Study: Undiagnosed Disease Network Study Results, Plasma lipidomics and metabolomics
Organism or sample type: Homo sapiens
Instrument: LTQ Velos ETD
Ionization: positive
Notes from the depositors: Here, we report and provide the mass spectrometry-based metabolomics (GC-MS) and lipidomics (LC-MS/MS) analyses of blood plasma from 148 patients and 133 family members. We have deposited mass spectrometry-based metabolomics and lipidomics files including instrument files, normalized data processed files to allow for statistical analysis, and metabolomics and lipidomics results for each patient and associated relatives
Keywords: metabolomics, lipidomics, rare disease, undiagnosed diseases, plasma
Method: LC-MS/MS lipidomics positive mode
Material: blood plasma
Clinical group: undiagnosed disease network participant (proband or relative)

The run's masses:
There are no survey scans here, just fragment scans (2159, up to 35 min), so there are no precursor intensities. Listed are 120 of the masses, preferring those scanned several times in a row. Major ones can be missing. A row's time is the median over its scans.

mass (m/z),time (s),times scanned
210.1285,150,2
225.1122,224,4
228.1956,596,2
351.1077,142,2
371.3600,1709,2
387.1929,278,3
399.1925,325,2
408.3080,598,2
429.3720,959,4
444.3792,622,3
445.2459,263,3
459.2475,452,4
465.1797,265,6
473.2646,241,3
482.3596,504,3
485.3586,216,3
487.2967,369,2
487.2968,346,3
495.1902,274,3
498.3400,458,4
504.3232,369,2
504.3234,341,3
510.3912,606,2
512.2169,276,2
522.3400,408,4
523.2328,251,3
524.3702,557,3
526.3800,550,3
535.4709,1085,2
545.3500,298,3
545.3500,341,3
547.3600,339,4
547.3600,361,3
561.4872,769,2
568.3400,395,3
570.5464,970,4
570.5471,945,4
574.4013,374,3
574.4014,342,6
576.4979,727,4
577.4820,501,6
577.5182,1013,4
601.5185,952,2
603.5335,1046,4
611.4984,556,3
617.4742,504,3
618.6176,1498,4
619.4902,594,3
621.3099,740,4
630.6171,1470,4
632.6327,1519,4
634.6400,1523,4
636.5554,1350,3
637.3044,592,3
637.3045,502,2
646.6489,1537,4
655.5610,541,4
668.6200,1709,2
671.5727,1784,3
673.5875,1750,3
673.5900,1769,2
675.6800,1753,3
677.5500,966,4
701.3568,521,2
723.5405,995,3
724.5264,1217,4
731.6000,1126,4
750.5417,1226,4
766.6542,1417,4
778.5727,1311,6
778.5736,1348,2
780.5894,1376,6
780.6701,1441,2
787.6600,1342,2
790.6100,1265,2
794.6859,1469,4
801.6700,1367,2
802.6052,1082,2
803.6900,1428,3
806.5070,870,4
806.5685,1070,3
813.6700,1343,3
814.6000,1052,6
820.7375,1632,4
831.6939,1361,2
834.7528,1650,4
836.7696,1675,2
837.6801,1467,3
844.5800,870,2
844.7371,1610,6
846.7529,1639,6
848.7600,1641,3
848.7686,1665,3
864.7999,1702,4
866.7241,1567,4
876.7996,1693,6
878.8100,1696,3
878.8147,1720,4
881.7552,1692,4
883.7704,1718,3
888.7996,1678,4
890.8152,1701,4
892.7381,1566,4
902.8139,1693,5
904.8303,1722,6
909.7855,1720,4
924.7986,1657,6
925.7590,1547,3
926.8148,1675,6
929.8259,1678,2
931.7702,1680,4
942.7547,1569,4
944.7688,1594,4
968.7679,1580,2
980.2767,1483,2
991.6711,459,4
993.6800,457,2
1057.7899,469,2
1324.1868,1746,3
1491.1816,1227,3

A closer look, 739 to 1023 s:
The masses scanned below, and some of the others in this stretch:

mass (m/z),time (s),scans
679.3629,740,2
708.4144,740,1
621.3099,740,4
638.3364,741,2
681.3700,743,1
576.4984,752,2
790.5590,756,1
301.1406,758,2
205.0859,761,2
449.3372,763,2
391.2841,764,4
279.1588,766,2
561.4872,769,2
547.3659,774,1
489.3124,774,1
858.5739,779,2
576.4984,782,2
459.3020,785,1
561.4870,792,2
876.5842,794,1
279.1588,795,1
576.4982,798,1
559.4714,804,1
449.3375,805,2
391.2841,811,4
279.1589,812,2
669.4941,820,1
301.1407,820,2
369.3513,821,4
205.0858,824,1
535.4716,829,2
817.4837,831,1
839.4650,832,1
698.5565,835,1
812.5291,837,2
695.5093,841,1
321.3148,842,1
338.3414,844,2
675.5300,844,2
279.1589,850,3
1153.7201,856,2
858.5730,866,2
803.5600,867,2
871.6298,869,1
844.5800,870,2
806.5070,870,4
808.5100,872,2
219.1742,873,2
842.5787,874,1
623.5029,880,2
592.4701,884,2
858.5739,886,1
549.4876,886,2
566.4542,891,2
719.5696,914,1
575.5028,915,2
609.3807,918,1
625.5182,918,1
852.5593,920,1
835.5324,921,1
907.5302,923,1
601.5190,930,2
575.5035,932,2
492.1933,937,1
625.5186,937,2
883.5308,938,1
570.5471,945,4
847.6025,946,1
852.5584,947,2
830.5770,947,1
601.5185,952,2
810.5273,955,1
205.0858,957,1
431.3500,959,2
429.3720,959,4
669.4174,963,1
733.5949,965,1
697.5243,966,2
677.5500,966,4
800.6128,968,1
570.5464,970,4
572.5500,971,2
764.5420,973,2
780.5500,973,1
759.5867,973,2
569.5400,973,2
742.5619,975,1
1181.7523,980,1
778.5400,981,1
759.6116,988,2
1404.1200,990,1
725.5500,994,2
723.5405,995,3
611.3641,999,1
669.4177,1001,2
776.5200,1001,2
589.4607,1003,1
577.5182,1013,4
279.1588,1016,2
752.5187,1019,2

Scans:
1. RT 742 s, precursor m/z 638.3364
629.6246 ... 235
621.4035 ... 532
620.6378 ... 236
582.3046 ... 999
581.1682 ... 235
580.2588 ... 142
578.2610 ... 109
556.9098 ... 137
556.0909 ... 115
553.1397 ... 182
Best ion formula, uncertain: C33H54NO7P2+. Another ion of the same compound would help confirm this. Some main peaks are unassigned, so the spectrum may be mixed.

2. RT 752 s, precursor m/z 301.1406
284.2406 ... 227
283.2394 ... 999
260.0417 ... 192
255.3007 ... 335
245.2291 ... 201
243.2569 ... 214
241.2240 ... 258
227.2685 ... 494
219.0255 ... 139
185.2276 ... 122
Best ion formula, uncertain: C16H22NaO4+. This scan alone may not settle the call. Some main peaks are unassigned, so the spectrum may be mixed.

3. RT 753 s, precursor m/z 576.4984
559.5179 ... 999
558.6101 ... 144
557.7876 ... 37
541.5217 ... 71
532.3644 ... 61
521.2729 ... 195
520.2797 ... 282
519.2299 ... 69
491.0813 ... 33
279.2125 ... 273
Composition C36H66NO4+; not identified further. This scan alone may not settle the call. Some main peaks are unassigned, so the spectrum may be mixed.

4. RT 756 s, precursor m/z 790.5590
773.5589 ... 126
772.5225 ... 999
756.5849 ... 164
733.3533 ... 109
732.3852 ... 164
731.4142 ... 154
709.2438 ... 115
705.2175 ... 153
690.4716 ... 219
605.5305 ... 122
Best ion formula, uncertain: C42H81NO10P+. This scan alone may not settle the call.
Fragment ions: 690.4716 = C36H69NO9P+ (C6H12O lost); 772.5225 = C42H77O10P+•; 773.5589 = C42H80NO9P+•

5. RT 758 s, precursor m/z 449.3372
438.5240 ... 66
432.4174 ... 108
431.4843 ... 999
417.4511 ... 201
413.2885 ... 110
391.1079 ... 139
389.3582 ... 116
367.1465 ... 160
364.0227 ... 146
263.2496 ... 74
Best ion formula, uncertain: C26H45N2O4+. This scan alone may not settle the call. Some main peaks are unassigned, so the spectrum may be mixed.

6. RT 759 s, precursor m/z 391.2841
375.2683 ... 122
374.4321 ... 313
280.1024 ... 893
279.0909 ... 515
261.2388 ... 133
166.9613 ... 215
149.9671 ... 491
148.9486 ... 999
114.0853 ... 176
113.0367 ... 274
Best ion formula, uncertain: C24H39O4+. This scan alone may not settle the call. Some main peaks are unassigned, so the spectrum may be mixed.

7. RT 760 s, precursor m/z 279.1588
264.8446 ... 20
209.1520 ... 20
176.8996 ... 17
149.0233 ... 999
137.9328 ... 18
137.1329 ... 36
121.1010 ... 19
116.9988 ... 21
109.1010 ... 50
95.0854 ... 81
[M+H]+ of C16H22O4; a weak lead is Dibutyl phthalate, CCCCOC(=O)c1ccccc1C(=O)OCCCC or something close to it. Likely class: Benzene and substituted derivatives.
Fragment ions: 95.0854 = C7H11+ (C9H12O4 lost); 109.1010 = C8H13+ (C8H10O4 lost); 149.0233 = C8H5O3+ (C8H18O lost)

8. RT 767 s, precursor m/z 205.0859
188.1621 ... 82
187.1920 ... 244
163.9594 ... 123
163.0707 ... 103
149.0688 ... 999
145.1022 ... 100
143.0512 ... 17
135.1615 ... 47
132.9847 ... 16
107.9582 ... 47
Best ion formula, uncertain: C12H13O3+. This scan alone may not settle the call. Some main peaks are unassigned, so the spectrum may be mixed.

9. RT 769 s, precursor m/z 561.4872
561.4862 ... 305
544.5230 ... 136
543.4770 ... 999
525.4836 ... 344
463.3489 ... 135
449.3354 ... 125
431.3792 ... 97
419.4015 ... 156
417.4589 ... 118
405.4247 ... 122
Best ion formula, uncertain: C36H65O4+.

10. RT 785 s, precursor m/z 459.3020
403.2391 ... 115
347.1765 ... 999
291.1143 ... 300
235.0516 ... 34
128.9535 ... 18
Best ion formula, uncertain: C28H44O3P+. Likely class: Benzene and substituted derivatives.
Possible structures for C28H43O3P [M+H]+ (probability): bis(2,4-ditert-butylphenyl) hydrogen phosphite, CC(C)(C)c1ccc(OP(O)Oc2ccc(C(C)(C)C)cc2C(C)(C)C)c(C(C)(C)C)c1: 45%; other: 55%
Fragment ions: 291.1143 = C16H20O3P+ (C12H24 lost); 347.1765 = C20H28O3P+ (C8H16 lost); 403.2391 = C24H36O3P+ (C4H8 lost)

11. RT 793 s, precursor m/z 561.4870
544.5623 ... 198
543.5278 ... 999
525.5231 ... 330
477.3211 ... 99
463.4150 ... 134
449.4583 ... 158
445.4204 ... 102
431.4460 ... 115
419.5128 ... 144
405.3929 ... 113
Composition C36H65O4+; not identified further. This scan alone may not settle the call. Some main peaks are unassigned, so the spectrum may be mixed.

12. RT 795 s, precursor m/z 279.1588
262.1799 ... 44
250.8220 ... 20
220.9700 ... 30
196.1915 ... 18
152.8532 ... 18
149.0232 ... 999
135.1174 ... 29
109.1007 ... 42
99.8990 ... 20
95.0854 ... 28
Ion C16H23O4+, likely [M+H]+ of C16H22O4; structure open. Likely class: Benzene and substituted derivatives.
Fragment ions: 109.1007 = C8H13+ (C8H10O4 lost); 149.0232 = C8H5O3+ (C8H18O lost)

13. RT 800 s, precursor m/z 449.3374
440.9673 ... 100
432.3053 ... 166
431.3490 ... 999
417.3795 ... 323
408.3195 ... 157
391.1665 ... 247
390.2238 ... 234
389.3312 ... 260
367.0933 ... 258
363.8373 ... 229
Best ion formula, uncertain: C26H45N2O4+. This scan alone may not settle the call. Some main peaks are unassigned, so the spectrum may be mixed.

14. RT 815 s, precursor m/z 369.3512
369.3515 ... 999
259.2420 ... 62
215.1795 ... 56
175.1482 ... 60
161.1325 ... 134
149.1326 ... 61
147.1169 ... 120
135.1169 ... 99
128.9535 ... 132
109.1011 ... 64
[M+H-H2O]+ of C27H46O; best candidate, uncertain: Cholesterol, CC(C)CCCC(C)C1CCC2C3CC=C4CC(O)CCC4(C)C3CCC12C. Likely class: Steroids and steroid derivatives.
Possible structures for C27H46O [M+H-H2O]+ (probability): Cholesterol, CC(C)CCCC(C)C1CCC2C3CC=C4CC(O)CCC4(C)C3CCC12C: 61%; other: 39%
Fragment ions: 109.1011 = C8H13+; 135.1169 = C10H15+; 147.1169 = C11H15+; 149.1326 = C11H17+; 161.1325 = C12H17+; 175.1482 = C13H19+ (C14H26 lost); 215.1795 = C16H23+ (C11H22 lost); 259.2420 = C19H31+ (C8H14 lost); 369.3515 = C27H45+ (precursor)

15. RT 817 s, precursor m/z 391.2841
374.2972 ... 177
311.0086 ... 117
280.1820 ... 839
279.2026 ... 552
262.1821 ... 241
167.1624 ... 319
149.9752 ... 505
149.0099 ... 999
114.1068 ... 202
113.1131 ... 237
Best ion formula, uncertain: C24H39O4+. This scan alone may not settle the call. Some main peaks are unassigned, so the spectrum may be mixed.

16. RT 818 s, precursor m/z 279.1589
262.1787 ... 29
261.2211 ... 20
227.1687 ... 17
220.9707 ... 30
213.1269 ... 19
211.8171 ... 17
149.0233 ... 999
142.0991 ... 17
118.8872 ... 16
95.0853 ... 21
Ion C16H23O4+, likely [M+H]+ of C16H22O4; structure open. Likely class: Benzene and substituted derivatives.
Fragment ions: 149.0233 = C8H5O3+ (C8H18O lost)

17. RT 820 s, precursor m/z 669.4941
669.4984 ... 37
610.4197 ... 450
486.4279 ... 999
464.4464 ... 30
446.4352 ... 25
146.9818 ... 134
A weak lead: SM 30:1;O2, C35H71N2O6P, [M+Na]+.
Fragment ions: 146.9818 = C2H5NaO4P+; 486.4279 = C30H57NNaO2+ (C5H14NO4P lost); 610.4197 = C32H62NNaO6P+ (C3H9N lost); 669.4984 = C35H71N2NaO6P+ (precursor)

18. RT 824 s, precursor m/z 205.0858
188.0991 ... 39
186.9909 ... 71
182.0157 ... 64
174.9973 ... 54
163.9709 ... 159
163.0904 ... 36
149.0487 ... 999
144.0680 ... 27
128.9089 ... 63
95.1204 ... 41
Best ion formula, uncertain: C12H13O3+. This scan alone may not settle the call. Some main peaks are unassigned, so the spectrum may be mixed.

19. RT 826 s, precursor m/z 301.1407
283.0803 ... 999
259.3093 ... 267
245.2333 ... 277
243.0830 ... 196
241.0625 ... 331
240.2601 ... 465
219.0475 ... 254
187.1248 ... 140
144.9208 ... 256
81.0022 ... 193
Best ion formula, uncertain: C16H22NaO4+. This scan alone may not settle the call. Some main peaks are unassigned, so the spectrum may be mixed.

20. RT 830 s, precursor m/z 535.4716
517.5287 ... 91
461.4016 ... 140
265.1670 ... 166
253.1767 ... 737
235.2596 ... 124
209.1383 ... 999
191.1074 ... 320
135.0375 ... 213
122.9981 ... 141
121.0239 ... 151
Best ion formula, uncertain: C34H63O4+. This scan alone may not settle the call.

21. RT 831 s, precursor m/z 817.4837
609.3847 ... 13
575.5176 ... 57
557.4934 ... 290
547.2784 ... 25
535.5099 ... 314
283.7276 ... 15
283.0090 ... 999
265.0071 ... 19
Best ion formula, uncertain: C40H75NaO13P+. This scan alone may not settle the call.
Fragment ions: 283.0090 = C11H7O9+; 535.5099 = C35H67O3+; 557.4934 = C37H65O3+

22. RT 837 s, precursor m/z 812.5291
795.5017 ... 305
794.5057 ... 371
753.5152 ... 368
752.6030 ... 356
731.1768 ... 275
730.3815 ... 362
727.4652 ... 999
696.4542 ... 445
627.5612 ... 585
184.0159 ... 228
Best ion formula, uncertain: C40H79NO13P+. Another ion of the same compound would help confirm this.

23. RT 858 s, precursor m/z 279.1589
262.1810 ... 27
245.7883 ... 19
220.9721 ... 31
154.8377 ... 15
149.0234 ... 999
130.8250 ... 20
Ion C16H23O4+, likely [M+H]+ of C16H22O4; structure open. Likely class: Benzene and substituted derivatives.
Fragment ions: 149.0234 = C8H5O3+ (C8H18O lost)

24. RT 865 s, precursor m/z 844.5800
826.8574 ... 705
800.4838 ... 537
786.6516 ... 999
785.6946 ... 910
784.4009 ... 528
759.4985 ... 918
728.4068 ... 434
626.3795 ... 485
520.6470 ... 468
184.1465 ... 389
Best ion formula, uncertain: C49H83NO8P+. This scan alone may not settle the call. Some main peaks are unassigned, so the spectrum may be mixed.

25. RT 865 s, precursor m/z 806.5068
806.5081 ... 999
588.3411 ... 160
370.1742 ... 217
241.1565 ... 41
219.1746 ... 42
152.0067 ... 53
[M+Na]+ of C48H69N3O6; a weak lead is CC(C)Cc1cc(Cn2c(=O)n(Cc3cc(CC(C)C)c(O)c(C(C)(C)C)c3)c(=O)n(Cc3cc(CC(C)C)c(O)c(C(C)(C)C)c3)c2=O)cc(C(C)(C)C)c1O or something close to it. Likely class: Benzene and substituted derivatives.
Fragment ions: 152.0067 = C3H3N3NaO3+; 219.1746 = C15H23O+; 241.1565 = C15H22NaO+; 370.1742 = C18H25N3NaO4+; 806.5081 = C48H69N3NaO6+ (precursor)

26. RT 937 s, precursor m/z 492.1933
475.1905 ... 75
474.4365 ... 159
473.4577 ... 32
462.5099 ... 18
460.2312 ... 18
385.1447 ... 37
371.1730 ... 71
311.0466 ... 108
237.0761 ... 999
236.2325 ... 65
Ranked ion formulas (unconfirmed): C28H31NO5P+, score 0.09. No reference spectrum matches.

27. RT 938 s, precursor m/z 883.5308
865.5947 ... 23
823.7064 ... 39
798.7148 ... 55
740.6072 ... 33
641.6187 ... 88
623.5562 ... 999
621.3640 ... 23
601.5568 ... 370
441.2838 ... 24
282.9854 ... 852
Probably PI 38:6, C47H79O13P, as [M+H]+. This scan alone may not settle the call.
Fragment ions: 282.9854 = C7H8O10P+; 601.5568 = C40H73O3+; 623.5562 = C46H71+

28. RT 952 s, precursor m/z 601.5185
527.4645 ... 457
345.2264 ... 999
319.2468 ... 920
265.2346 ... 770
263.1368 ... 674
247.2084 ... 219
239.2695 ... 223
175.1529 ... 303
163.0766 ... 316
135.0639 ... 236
Best ion formula, uncertain: C39H69O4+. This scan alone may not settle the call.

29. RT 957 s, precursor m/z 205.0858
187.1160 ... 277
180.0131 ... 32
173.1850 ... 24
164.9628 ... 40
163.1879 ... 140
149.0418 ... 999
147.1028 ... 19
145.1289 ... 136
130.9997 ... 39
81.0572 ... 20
Best ion formula, uncertain: C12H13O3+. This scan alone may not settle the call. Some main peaks are unassigned, so the spectrum may be mixed.

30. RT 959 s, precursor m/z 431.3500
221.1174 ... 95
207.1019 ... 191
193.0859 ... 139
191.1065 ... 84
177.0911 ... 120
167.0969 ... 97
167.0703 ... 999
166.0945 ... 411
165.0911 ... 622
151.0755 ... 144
Best ion formula, uncertain: C28H47O3+. This scan alone may not settle the call.
Possible structures for C28H46O3 [M+H]+ (probability): CC1=C(C)C2=C(CCC(C)(CCCC(C)CCCC(C)CCCC(C)C)O2)C(=O)C1=O: 7%; CC(=CCC1=C(O)C(C)=C(C)C(=O)C1=O)CCCC(C)CCCC(C)CCCC(C)C: 4%; Cc1c(O)cc2c(c1C)OC(C)(CCCC(C)CCCC(C)CCCC(C)C)CC2=O: 3%; other: 86%
Fragment ions: 151.0755 = C9H11O2+; 165.0911 = C10H13O2+; 167.0703 = C9H11O3+; 177.0911 = C11H13O2+; 191.1065 = C12H15O2+; 193.0859 = C11H13O3+; 207.1019 = C12H15O3+; 221.1174 = C13H17O3+

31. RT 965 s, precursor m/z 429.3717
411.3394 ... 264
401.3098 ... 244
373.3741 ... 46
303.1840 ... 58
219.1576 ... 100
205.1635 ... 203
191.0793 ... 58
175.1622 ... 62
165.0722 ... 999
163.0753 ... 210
Composition C29H49O2+; not identified further. This scan alone may not settle the call. Some main peaks are unassigned, so the spectrum may be mixed.

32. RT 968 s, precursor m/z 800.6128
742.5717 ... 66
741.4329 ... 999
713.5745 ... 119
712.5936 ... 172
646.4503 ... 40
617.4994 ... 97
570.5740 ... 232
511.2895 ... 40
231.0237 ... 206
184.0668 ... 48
Best ion formula, uncertain: C45H87NO8P+. This scan alone may not settle the call. Some main peaks are unassigned, so the spectrum may be mixed.

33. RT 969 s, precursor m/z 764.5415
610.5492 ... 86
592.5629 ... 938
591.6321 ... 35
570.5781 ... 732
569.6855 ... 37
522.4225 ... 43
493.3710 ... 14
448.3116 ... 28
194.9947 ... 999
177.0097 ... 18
Best ion formula, uncertain: C40H79NO10P+. This scan alone may not settle the call.

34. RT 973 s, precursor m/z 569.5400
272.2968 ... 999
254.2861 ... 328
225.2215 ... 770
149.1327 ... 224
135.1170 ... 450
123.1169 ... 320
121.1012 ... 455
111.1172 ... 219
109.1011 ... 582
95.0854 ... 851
Low-mass fragments fit 149.1327 C11H17+, 135.1170 C10H15+, 123.1169 C9H15+, 121.1012 C9H13+, 111.1172 C8H15+, 109.1011 C8H13+, 95.0854 C7H11+. No confident formula. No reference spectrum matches.

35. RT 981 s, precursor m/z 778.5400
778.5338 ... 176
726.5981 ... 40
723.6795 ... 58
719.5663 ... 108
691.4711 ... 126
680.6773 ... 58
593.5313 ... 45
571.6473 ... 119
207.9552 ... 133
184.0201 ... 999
Best ion formula, uncertain: C44H77NO8P+. This scan alone may not settle the call.

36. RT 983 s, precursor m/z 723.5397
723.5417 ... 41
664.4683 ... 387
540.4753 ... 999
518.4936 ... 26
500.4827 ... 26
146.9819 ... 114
A weak lead: SM 34:2;O2, C39H77N2O6P, [M+Na]+.
Fragment ions: 146.9819 = C2H5NaO4P+; 664.4683 = C36H68NNaO6P+ (C3H9N lost); 723.5417 = C39H77N2NaO6P+ (precursor)

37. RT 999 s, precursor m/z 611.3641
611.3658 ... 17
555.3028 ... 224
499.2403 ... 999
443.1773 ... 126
Best ion formula, uncertain: C40H52O3P+. Likely class: Benzene and substituted derivatives.
Possible structures for C40H51O3P [M+H]+ (probability): CC(C)(C)c1ccc(OP(Oc2ccc(-c3ccccc3)cc2)Oc2ccc(C(C)(C)C)cc2C(C)(C)C)c(C(C)(C)C)c1 (in silico): 10%; other: 90%
Fragment ions: 443.1773 = C28H28O3P+ (C12H24 lost); 499.2403 = C32H36O3P+ (C8H16 lost); 555.3028 = C36H44O3P+ (C4H8 lost); 611.3658 = C40H52O3P+ (precursor)

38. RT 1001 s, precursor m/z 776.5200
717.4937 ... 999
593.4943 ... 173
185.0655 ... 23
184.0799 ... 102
Best ion formula, uncertain: C44H75NO8P+. This scan alone may not settle the call. Some main peaks are unassigned, so the spectrum may be mixed.

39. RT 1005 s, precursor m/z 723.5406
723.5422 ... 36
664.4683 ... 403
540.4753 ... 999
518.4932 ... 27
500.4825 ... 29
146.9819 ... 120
A weak lead: SM 34:2;O2, C39H77N2O6P, [M+Na]+.
Fragment ions: 146.9819 = C2H5NaO4P+; 664.4683 = C36H68NNaO6P+ (C3H9N lost); 723.5422 = C39H77N2NaO6P+ (precursor)

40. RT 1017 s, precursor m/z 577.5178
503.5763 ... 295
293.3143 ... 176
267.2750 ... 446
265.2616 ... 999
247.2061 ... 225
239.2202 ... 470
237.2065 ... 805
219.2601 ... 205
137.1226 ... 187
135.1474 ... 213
Best ion formula, uncertain: C37H69O4+.

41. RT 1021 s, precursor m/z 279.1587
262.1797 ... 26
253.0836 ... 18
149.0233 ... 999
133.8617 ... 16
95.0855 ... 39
Ion C16H23O4+, likely [M+H]+ of C16H22O4; structure open. Likely class: Benzene and substituted derivatives.
Fragment ions: 149.0233 = C8H5O3+ (C8H18O lost)

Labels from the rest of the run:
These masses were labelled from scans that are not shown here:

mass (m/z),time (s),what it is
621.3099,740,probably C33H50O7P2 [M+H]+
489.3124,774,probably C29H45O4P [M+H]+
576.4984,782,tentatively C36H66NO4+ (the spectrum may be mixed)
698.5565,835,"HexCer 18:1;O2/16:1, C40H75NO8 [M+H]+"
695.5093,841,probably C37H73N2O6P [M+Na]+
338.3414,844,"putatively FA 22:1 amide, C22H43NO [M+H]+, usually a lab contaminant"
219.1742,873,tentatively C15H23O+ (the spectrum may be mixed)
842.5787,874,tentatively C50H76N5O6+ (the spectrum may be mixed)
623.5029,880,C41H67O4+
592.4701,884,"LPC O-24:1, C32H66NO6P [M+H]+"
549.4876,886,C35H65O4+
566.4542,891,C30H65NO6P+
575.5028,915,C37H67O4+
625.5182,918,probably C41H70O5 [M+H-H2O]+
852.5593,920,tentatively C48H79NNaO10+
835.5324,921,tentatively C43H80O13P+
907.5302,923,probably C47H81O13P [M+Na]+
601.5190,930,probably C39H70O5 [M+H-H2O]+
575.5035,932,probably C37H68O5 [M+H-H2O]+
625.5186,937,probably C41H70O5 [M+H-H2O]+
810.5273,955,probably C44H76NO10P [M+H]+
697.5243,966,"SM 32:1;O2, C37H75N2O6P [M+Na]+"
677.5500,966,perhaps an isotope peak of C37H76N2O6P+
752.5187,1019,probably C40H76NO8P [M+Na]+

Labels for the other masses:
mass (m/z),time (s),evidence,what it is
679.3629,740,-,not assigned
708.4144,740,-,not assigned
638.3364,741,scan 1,tentatively C33H54NO7P2+ (the spectrum may be mixed)
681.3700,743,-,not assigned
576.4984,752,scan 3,probably C36H66NO4+ (the spectrum may be mixed)
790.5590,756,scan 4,tentatively C42H81NO10P+
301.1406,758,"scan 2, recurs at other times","tentatively C16H22NaO4+ (the spectrum may be mixed) (perhaps background, or a peak's tail)"
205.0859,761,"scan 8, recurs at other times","tentatively C12H13O3+ (the spectrum may be mixed) (perhaps background, or a peak's tail)"
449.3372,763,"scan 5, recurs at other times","tentatively C26H45N2O4+ (the spectrum may be mixed) (perhaps background, or a peak's tail)"
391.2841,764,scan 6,tentatively C24H39O4+ (the spectrum may be mixed)
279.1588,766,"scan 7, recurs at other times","tentatively Dibutyl phthalate or an isomer, C16H22O4 [M+H]+, usually a lab contaminant (perhaps background, or a peak's tail)"
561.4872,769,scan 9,tentatively C36H65O4+
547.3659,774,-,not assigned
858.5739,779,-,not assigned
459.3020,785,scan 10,tentatively C28H44O3P+
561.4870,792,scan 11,probably C36H65O4+ (the spectrum may be mixed)
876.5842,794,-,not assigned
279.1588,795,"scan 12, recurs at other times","probably C16H22O4 [M+H]+ (perhaps background, or a peak's tail)"
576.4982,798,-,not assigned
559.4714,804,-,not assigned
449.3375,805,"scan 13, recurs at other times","tentatively C26H45N2O4+ (the spectrum may be mixed) (perhaps background, or a peak's tail)"
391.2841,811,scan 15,tentatively C24H39O4+ (the spectrum may be mixed)
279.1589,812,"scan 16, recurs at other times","probably C16H22O4 [M+H]+ (perhaps background, or a peak's tail)"
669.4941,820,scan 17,"tentatively SM 30:1;O2, C35H71N2O6P [M+Na]+"
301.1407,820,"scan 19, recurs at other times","tentatively C16H22NaO4+ (the spectrum may be mixed) (perhaps background, or a peak's tail)"
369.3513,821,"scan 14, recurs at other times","tentatively Cholesterol, C27H46O [M+H-H2O]+ (perhaps background, or a peak's tail)"
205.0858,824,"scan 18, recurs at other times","tentatively C12H13O3+ (the spectrum may be mixed) (perhaps background, or a peak's tail)"
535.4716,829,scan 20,tentatively C34H63O4+
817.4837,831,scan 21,tentatively C40H75NaO13P+
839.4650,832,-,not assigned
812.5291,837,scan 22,tentatively C40H79NO13P+
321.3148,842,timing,"probably [M+H-NH3]+ of the molecule that gives 338.3414 (putatively FA 22:1 amide), usually a lab contaminant"
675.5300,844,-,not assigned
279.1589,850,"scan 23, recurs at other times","probably C16H22O4 [M+H]+ (perhaps background, or a peak's tail)"
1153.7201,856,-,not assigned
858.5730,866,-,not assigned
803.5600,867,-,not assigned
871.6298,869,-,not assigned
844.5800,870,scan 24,tentatively C49H83NO8P+ (the spectrum may be mixed)
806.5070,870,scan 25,"tentatively CC(C)Cc1cc(Cn2c(=O)n(Cc3cc(CC(C)C)c(O)c(C(C)(C)C)c3)c(=O)n(Cc3cc(CC(C)C)c(O)c(C(C)(C)C)c3)c2=O)cc(C(C)(C)C)c1O or an isomer, C48H69N3O6 [M+Na]+, usually a lab contaminant"
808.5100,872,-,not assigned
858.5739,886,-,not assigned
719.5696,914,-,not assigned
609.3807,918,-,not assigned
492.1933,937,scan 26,not assigned
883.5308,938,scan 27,"likely PI 38:6, C47H79O13P [M+H]+"
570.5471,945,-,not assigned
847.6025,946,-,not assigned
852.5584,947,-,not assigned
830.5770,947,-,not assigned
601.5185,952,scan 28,tentatively C39H69O4+
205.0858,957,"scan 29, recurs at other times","tentatively C12H13O3+ (the spectrum may be mixed) (perhaps background, or a peak's tail)"
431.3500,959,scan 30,tentatively C28H47O3+
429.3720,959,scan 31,probably C29H49O2+ (the spectrum may be mixed)
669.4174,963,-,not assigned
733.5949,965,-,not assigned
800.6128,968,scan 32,tentatively C45H87NO8P+ (the spectrum may be mixed)
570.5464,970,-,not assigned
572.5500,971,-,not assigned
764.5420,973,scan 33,tentatively C40H79NO10P+
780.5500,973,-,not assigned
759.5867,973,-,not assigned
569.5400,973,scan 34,not assigned
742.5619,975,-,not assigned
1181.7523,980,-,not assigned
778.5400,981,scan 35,tentatively C44H77NO8P+
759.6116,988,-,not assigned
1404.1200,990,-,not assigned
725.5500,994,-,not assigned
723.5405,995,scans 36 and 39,"tentatively SM 34:2;O2, C39H77N2O6P [M+Na]+"
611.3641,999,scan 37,tentatively C40H52O3P+
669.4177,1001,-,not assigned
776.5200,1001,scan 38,tentatively C44H75NO8P+ (the spectrum may be mixed)
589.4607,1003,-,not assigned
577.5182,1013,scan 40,tentatively C37H69O4+
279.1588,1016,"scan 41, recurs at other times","probably C16H22O4 [M+H]+ (perhaps background, or a peak's tail)"

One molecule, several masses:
- At 844 s, 2 masses probably come from one molecule, putatively FA 22:1 amide (C22H43NO), usually a lab contaminant: 338.3414 [M+H]+ and 321.3148 [M+H-NH3]+.